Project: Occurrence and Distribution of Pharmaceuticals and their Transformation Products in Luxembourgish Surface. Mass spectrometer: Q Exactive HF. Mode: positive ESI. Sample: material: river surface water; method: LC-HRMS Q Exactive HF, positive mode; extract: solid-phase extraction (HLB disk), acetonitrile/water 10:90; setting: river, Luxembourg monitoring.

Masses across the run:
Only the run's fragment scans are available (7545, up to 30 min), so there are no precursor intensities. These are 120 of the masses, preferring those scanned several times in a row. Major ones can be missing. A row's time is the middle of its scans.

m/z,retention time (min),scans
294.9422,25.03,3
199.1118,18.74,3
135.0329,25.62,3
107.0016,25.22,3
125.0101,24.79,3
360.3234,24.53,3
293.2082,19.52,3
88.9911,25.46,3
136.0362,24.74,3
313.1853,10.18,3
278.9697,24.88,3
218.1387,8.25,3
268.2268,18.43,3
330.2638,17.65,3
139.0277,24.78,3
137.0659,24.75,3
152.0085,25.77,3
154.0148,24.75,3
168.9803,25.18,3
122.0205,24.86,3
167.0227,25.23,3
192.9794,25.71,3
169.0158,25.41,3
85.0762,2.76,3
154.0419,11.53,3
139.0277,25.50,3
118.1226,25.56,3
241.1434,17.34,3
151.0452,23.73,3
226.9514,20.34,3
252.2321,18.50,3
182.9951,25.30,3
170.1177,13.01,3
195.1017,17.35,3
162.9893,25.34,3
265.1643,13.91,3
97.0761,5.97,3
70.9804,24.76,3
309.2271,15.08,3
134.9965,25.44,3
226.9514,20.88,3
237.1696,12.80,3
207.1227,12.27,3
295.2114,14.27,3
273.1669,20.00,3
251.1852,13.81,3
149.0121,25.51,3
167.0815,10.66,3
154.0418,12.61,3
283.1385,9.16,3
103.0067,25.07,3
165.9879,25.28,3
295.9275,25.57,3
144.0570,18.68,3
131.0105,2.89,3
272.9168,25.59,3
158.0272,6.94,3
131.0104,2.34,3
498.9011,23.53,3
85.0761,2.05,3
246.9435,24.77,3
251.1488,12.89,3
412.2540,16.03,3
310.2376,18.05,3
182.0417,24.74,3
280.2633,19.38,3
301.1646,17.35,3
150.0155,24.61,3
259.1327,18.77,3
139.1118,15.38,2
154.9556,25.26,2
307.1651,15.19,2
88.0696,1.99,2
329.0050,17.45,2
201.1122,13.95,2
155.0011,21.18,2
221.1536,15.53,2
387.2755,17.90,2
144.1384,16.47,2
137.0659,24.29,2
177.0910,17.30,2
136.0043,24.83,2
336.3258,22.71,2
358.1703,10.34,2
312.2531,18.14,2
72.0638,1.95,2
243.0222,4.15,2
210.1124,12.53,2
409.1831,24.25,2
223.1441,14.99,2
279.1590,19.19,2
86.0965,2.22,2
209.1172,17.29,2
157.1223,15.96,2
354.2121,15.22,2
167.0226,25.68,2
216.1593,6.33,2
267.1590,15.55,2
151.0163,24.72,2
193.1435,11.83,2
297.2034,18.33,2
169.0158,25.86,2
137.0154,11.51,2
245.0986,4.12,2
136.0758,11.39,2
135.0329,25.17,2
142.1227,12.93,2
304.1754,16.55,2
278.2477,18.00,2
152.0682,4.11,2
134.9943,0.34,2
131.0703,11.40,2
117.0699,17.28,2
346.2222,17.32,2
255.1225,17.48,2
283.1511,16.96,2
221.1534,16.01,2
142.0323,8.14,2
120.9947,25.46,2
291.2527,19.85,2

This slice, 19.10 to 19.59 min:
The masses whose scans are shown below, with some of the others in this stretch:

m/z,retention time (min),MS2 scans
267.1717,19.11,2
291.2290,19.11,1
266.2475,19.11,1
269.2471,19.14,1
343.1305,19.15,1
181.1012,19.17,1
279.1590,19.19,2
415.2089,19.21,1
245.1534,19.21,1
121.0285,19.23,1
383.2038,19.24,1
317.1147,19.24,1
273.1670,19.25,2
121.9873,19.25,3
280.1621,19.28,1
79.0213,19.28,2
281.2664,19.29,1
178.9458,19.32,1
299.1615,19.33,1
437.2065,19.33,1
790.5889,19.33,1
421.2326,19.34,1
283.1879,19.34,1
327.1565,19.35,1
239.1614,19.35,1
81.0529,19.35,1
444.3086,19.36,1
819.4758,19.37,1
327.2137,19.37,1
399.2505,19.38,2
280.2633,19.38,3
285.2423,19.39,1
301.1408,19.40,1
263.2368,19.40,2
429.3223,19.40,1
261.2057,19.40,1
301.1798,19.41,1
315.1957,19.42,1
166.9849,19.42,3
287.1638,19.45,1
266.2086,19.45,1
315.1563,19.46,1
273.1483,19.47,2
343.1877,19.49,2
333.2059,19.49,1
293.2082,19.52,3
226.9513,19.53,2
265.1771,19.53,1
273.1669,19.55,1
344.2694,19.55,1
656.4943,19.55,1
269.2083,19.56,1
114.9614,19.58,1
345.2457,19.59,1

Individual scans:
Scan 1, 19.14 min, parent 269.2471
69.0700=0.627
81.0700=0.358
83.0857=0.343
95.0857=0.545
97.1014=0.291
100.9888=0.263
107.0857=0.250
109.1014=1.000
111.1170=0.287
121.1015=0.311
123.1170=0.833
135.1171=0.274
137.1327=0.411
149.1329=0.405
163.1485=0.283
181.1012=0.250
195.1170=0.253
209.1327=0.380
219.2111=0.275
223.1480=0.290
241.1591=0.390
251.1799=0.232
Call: Likely formula C17H32O2 ([M+H]+, ion C17H33O2+).
Peak formulas, by exact mass:
- 69.0700 = C5H9+
- 81.0700 = C6H9+
- 83.0857 = C6H11+
- 95.0857 = C7H11+
- 97.1014 = C7H13+
- 107.0857 = C8H11+
- 109.1014 = C8H13+
- 111.1170 = C8H15+
- 121.1015 = C9H13+
- 123.1170 = C9H15+
- 135.1171 = C10H15+
- 137.1327 = C10H17+
- 219.2111 = C16H27+

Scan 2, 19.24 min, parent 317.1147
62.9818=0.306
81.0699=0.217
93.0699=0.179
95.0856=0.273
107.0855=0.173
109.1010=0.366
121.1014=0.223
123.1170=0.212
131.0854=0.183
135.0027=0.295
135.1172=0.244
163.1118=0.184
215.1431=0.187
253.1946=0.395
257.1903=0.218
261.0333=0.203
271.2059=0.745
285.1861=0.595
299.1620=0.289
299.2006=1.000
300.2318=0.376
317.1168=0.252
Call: Ion formula probably C16H22KO4+.

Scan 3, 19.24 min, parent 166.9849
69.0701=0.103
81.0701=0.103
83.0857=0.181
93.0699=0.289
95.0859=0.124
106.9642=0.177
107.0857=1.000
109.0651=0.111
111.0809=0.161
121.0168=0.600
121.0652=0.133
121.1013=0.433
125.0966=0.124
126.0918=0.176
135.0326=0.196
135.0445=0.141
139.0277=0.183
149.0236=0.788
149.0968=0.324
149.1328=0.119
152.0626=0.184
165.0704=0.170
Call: Reads as inorganic or metal-containing ion. This scan alone may not settle the call.

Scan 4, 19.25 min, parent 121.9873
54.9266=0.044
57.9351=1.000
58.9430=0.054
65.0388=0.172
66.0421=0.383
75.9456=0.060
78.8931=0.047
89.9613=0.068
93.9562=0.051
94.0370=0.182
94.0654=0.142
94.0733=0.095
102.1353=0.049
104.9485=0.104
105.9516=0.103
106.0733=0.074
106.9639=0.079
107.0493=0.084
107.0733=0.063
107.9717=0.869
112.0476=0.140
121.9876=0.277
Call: Reads as inorganic or metal-containing ion.

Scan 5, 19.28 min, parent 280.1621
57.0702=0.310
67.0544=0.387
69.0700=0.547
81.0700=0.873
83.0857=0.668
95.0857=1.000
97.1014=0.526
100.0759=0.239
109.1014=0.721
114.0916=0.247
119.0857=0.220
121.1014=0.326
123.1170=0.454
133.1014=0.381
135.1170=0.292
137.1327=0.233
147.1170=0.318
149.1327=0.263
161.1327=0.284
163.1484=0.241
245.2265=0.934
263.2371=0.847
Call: Small ions: 123.1170 C9H15+, 121.1014 C9H13+, 109.1014 C8H13+, 97.1014 C7H13+, 95.0857 C7H11+, 83.0857 C6H11+, 81.0700 C6H9+, 69.0700 C5H9+, 67.0544 C5H7+, 57.0702 C4H9+. Formula: undetermined. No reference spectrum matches.

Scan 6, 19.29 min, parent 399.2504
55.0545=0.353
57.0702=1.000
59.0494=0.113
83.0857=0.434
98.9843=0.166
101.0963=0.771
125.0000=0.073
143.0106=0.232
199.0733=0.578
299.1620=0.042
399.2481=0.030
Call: [M+H]+ of Tri(butoxyethyl)phosphate (C18H39O7P); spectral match. CCCCOCCOP(=O)(OCCOCCCC)OCCOCCCC.
Peak formulas, by exact mass:
- 55.0545 = C4H7+
- 57.0702 = C4H9+ from *CCCC
- 59.0494 = C3H7O+
- 83.0857 = C6H11+
- 98.9843 = H4O4P+
- 101.0963 = C6H13O+ from *CCOCCCC
- 125.0000 = C2H6O4P+
- 143.0106 = C2H8O5P+
- 199.0733 = C6H16O5P+
- 299.1620 = C12H28O6P+ from *OP(=O)(OCCOCCCC)OCCOCCCC
- 399.2481 = C18H40O7P+ (precursor)

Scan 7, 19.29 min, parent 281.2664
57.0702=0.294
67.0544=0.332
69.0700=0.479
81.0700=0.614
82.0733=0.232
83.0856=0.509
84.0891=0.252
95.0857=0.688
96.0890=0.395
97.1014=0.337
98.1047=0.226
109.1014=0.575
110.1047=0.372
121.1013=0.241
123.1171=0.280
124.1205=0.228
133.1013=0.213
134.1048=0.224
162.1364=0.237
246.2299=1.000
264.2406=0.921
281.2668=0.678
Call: The ion is C18H34NO+. The selected precursor is its M+1 isotope peak.

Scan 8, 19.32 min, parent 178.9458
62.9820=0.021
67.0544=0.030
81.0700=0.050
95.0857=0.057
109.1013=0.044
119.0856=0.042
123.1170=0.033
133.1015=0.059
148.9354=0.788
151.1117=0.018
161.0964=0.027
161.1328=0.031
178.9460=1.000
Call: Mass differences fit CH2O to 148.9354. Formula: undetermined. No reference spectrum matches.

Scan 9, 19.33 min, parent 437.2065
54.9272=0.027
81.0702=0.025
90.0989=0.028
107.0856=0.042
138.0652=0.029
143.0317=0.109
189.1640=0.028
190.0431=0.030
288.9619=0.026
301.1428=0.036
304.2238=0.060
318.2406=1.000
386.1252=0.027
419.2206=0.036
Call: Comes out with scan 6, and the two masses fit one molecule, C18H39O7P, as [M+H]+ there and [M+K]+ here. So this ion is probably C18H39KO7P+.

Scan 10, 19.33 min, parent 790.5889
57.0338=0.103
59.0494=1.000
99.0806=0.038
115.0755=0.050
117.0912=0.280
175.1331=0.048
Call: [M+NH4]+ of C39H80O14, probably CC(O)COC(C)COC(C)COC(C)COC(C)COC(C)COC(C)COC(C)COC(C)COC(C)COC(C)COC(C)COC(C)CO.
Peak formulas, by exact mass:
- 57.0338 = C3H5O+
- 59.0494 = C3H7O+
- 115.0755 = C6H11O2+
- 117.0912 = C6H13O2+
- 175.1331 = C9H19O3+
Chance of each structure for C39H80O14 [M+NH4]+:
- CC(O)COC(C)COC(C)COC(C)COC(C)COC(C)COC(C)COC(C)COC(C)COC(C)COC(C)COC(C)COC(C)CO 77%
- something else 23%

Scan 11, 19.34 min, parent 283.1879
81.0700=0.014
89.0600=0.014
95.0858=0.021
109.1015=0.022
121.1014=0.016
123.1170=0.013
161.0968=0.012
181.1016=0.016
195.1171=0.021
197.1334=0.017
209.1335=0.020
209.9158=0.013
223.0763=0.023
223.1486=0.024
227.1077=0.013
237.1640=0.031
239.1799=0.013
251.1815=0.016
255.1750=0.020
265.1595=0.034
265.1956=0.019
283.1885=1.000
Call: Small ions: 89.0600 C4H9O2+, 81.0700 C6H9+. Formula: undetermined. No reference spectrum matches.

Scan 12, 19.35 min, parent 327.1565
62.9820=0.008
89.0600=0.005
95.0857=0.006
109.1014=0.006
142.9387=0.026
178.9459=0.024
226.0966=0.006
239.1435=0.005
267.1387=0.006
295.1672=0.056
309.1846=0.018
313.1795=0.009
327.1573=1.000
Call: Ion formula probably C18H24NaO4+. This scan alone may not settle the call.

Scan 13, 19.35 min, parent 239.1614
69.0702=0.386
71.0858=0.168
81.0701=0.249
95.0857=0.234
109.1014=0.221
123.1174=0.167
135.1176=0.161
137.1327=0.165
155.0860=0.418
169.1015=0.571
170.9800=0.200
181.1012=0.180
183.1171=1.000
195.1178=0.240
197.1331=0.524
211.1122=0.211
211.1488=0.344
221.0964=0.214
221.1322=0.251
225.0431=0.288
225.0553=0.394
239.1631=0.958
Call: Small ions: 71.0858 C5H11+, 69.0702 C5H9+. Formula: undetermined. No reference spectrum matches.

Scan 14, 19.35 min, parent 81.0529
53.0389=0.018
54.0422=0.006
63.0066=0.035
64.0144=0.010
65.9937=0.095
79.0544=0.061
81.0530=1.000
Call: Ion formula probably C5H6N+. The selected precursor is its M+1 isotope peak.

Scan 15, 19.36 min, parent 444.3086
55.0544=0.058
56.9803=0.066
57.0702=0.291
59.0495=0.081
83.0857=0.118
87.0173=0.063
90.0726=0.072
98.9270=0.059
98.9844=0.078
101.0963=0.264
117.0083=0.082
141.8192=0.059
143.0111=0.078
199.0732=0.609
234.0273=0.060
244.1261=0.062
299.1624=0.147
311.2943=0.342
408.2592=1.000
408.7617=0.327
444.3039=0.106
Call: Ion formula probably C20H47NO7P+. This scan alone may not settle the call.

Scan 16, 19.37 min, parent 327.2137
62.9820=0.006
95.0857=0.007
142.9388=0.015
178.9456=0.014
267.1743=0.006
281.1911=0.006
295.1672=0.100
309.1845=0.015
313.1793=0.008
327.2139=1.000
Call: Ion formula probably C16H32NaO5+. Another ion of the same compound would help confirm this.

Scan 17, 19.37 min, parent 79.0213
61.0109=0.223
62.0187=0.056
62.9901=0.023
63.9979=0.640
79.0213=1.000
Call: Dimethyl sulfoxide, C[S+](C)[O-]; C2H6OS, [M+H]+. No standard was run.
Peak formulas, by exact mass:
- 61.0109 = C2H5S+ (loss of H2O)
- 79.0213 = C2H7OS+ (precursor)
Chance of each structure for C2H6OS [M+H]+:
- Dimethyl sulfoxide, C[S+](C)[O-] 90%
- something else 10%

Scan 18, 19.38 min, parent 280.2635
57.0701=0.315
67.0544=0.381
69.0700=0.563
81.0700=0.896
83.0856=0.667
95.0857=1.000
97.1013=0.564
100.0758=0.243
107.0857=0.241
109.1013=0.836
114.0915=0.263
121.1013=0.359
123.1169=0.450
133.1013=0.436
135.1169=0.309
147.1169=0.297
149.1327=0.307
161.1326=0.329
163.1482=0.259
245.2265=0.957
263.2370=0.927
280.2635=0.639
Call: The ion is C18H34NO+.
Peak formulas, by exact mass:
- 57.0701 = C4H9+
- 67.0544 = C5H7+
- 69.0700 = C5H9+
- 81.0700 = C6H9+
- 83.0856 = C6H11+
- 95.0857 = C7H11+
- 97.1013 = C7H13+
- 100.0758 = C5H10NO+
- 107.0857 = C8H11+
- 109.1013 = C8H13+
- 114.0915 = C6H12NO+
- 121.1013 = C9H13+
- 123.1169 = C9H15+
- 133.1013 = C10H13+
- 135.1169 = C10H15+
- 147.1169 = C11H15+
- 149.1327 = C11H17+
- 163.1482 = C12H19+
- 245.2265 = C18H29+ (loss of H2O + NH3)
- 263.2370 = C18H31O+ (loss of NH3)
- 280.2635 = C18H34NO+ (precursor)

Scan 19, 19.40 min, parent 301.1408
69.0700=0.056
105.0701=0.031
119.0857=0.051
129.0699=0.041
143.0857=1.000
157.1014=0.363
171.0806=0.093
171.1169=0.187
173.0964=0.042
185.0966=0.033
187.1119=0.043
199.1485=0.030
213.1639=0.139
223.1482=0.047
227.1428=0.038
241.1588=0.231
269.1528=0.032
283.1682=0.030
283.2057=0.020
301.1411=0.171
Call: Ion formula probably C16H22NaO4+. This scan alone may not settle the call.
Peak formulas, by exact mass:
- 69.0700 = C5H9+
- 119.0857 = C9H11+
- 129.0699 = C10H9+
- 143.0857 = C11H11+
- 157.1014 = C12H13+
- 171.0806 = C12H11O+
- 171.1169 = C13H15+
- 173.0964 = C12H13O+
- 187.1119 = C13H15O+
- 301.1411 = C16H22NaO4+ (precursor)

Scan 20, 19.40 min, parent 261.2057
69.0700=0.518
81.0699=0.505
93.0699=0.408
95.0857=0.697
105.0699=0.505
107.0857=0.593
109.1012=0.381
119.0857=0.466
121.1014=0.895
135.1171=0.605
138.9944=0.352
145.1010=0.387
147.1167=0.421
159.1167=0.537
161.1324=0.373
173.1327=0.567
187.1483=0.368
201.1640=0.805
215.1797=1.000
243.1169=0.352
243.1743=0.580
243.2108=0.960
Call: Small ions: 69.0700 C5H9+. Formula: undetermined. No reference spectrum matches.

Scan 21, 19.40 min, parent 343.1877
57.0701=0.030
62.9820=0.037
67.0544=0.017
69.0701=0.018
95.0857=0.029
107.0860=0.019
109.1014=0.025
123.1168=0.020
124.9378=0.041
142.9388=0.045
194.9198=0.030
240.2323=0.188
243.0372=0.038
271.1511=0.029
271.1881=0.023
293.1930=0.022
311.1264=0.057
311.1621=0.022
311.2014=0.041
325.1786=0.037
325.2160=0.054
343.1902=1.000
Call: Ion formula probably C14H32O7P+. The call may need more than this one scan.

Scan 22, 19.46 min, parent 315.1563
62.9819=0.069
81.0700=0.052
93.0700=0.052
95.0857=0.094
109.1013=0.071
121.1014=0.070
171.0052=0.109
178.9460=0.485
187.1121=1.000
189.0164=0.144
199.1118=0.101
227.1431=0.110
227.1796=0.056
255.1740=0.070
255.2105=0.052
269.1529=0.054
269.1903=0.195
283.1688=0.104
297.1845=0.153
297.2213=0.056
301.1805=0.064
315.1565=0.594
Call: Likely formula C17H24O4 ([M+Na]+, ion C17H24NaO4+). This scan alone may not settle the call.
Peak formulas, by exact mass:
- 81.0700 = C6H9+
- 93.0700 = C7H9+
- 95.0857 = C7H11+
- 109.1013 = C8H13+
- 121.1014 = C9H13+
- 187.1121 = C13H15O+
- 189.0164 = C8H6NaO4+
- 199.1118 = C14H15O+
- 227.1431 = C16H19O+
- 269.1529 = C16H22NaO2+ (loss of CH2O2)
- 315.1565 = C17H24NaO4+ (precursor)

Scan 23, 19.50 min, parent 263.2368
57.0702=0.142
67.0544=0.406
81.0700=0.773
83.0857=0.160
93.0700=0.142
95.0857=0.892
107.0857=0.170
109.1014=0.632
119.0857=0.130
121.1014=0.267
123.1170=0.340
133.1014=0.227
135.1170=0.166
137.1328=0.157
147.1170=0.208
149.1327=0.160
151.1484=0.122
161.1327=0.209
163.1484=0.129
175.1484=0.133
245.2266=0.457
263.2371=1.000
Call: The ion is C18H31O+.
Peak formulas, by exact mass:
- 57.0702 = C4H9+
- 67.0544 = C5H7+
- 81.0700 = C6H9+
- 83.0857 = C6H11+
- 93.0700 = C7H9+
- 95.0857 = C7H11+
- 107.0857 = C8H11+
- 109.1014 = C8H13+
- 119.0857 = C9H11+
- 121.1014 = C9H13+
- 123.1170 = C9H15+
- 133.1014 = C10H13+
- 135.1170 = C10H15+
- 137.1328 = C10H17+
- 147.1170 = C11H15+
- 149.1327 = C11H17+
- 151.1484 = C11H19+
- 161.1327 = C12H17+
- 163.1484 = C12H19+
- 175.1484 = C13H19+ (loss of C5H12O)
- 245.2266 = C18H29+ (loss of H2O)
- 263.2371 = C18H31O+ (precursor)

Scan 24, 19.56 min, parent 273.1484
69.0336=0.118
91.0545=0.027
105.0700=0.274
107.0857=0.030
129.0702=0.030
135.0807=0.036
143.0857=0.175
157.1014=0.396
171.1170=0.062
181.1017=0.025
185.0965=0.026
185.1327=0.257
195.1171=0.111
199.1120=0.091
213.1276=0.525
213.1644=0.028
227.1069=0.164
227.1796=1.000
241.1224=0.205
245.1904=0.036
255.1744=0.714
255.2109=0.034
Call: The ion is C17H21O3+.
Peak formulas, by exact mass:
- 69.0336 = C4H5O+
- 105.0700 = C8H9+
- 143.0857 = C11H11+
- 157.1014 = C12H13+
- 171.1170 = C13H15+
- 185.1327 = C14H17+ (loss of C3H4O3)
- 195.1171 = C15H15+ (loss of C2H6O3)
- 199.1120 = C14H15O+ (loss of C3H6O2)
- 213.1276 = C15H17O+ (loss of C2H4O2)
- 227.1069 = C15H15O2+ (loss of C2H6O)
- 241.1224 = C16H17O2+ (loss of CH4O)

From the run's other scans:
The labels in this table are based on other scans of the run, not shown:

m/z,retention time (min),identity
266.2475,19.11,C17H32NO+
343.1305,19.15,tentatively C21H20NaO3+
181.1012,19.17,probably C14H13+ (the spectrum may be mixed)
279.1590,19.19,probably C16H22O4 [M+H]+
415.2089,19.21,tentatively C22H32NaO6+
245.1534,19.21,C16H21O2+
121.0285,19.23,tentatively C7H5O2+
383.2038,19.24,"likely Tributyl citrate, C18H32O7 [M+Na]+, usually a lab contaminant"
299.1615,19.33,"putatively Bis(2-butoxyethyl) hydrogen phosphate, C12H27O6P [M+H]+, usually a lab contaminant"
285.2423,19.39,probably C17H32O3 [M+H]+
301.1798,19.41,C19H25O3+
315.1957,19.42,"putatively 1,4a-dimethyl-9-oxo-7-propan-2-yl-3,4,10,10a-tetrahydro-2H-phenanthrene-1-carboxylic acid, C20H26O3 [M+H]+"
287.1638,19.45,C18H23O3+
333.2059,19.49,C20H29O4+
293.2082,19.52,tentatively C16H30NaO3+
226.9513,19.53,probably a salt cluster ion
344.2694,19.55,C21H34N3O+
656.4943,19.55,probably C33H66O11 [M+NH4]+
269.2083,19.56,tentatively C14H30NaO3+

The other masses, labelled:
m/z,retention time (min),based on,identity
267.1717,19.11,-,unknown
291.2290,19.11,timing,probably [M+Na]+ of the molecule that gives 269.2471 (C17H32O2)
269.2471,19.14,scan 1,probably C17H32O2 [M+H]+
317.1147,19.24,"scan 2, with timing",probably [M+K]+ of the molecule that gives 279.1590 (C16H22O4)
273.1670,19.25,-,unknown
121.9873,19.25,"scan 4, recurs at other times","probably an inorganic or metal-containing ion (perhaps background, or a peak's tail)"
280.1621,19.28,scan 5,unknown
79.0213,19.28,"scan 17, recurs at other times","Dimethyl sulfoxide, C2H6OS [M+H]+, usually a lab contaminant (perhaps background, or a peak's tail)"
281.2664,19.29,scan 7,perhaps an isotope peak of C18H34NO+
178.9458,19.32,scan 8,unknown
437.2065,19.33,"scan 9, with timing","probably [M+K]+ of the molecule that gives 399.2505 (putatively Tri(butoxyethyl)phosphate), usually a lab contaminant"
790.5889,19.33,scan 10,"likely CC(O)COC(C)COC(C)COC(C)COC(C)COC(C)COC(C)COC(C)COC(C)COC(C)COC(C)COC(C)COC(C)CO, C39H80O14 [M+NH4]+, usually a lab contaminant"
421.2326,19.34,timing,"probably [M+Na]+ of the molecule that gives 399.2505 (putatively Tri(butoxyethyl)phosphate), usually a lab contaminant"
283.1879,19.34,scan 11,unknown
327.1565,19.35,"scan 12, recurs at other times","tentatively C18H24NaO4+ (perhaps background, or a peak's tail)"
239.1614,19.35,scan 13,unknown
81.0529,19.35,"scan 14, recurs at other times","perhaps an isotope peak of C5H6N+ (perhaps background, or a peak's tail)"
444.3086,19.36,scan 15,tentatively C20H47NO7P+
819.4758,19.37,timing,"probably [2M+Na]+ of the molecule that gives 399.2505 (putatively Tri(butoxyethyl)phosphate), usually a lab contaminant"
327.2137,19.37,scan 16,tentatively C16H32NaO5+
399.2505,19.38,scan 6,"putatively Tri(butoxyethyl)phosphate, C18H39O7P [M+H]+, usually a lab contaminant"
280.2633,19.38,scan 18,C18H34NO+
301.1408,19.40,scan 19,tentatively C16H22NaO4+
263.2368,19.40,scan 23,C18H31O+
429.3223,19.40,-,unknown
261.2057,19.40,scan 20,unknown
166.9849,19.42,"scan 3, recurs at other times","probably an inorganic or metal-containing ion (perhaps background, or a peak's tail)"
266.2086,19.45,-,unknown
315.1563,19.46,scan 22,probably C17H24O4 [M+Na]+
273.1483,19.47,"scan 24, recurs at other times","C17H21O3+ (perhaps background, or a peak's tail)"
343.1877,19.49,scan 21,tentatively C14H32O7P+
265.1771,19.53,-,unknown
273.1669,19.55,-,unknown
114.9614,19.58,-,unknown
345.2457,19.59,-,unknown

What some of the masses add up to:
- At 19.14 min, 2 masses probably come from one molecule, C17H32O2: 269.2471 [M+H]+ and 291.2290 [M+Na]+.
- At 19.19 min, 2 masses probably come from one molecule, C16H22O4: 279.1590 [M+H]+ and 317.1147 [M+K]+.
- At 19.38 min, 4 masses probably come from one molecule, putatively Tri(butoxyethyl)phosphate (C18H39O7P), usually a lab contaminant: 399.2505 [M+H]+, 421.2326 [M+Na]+, 437.2065 [M+K]+ and 819.4758 [2M+Na]+.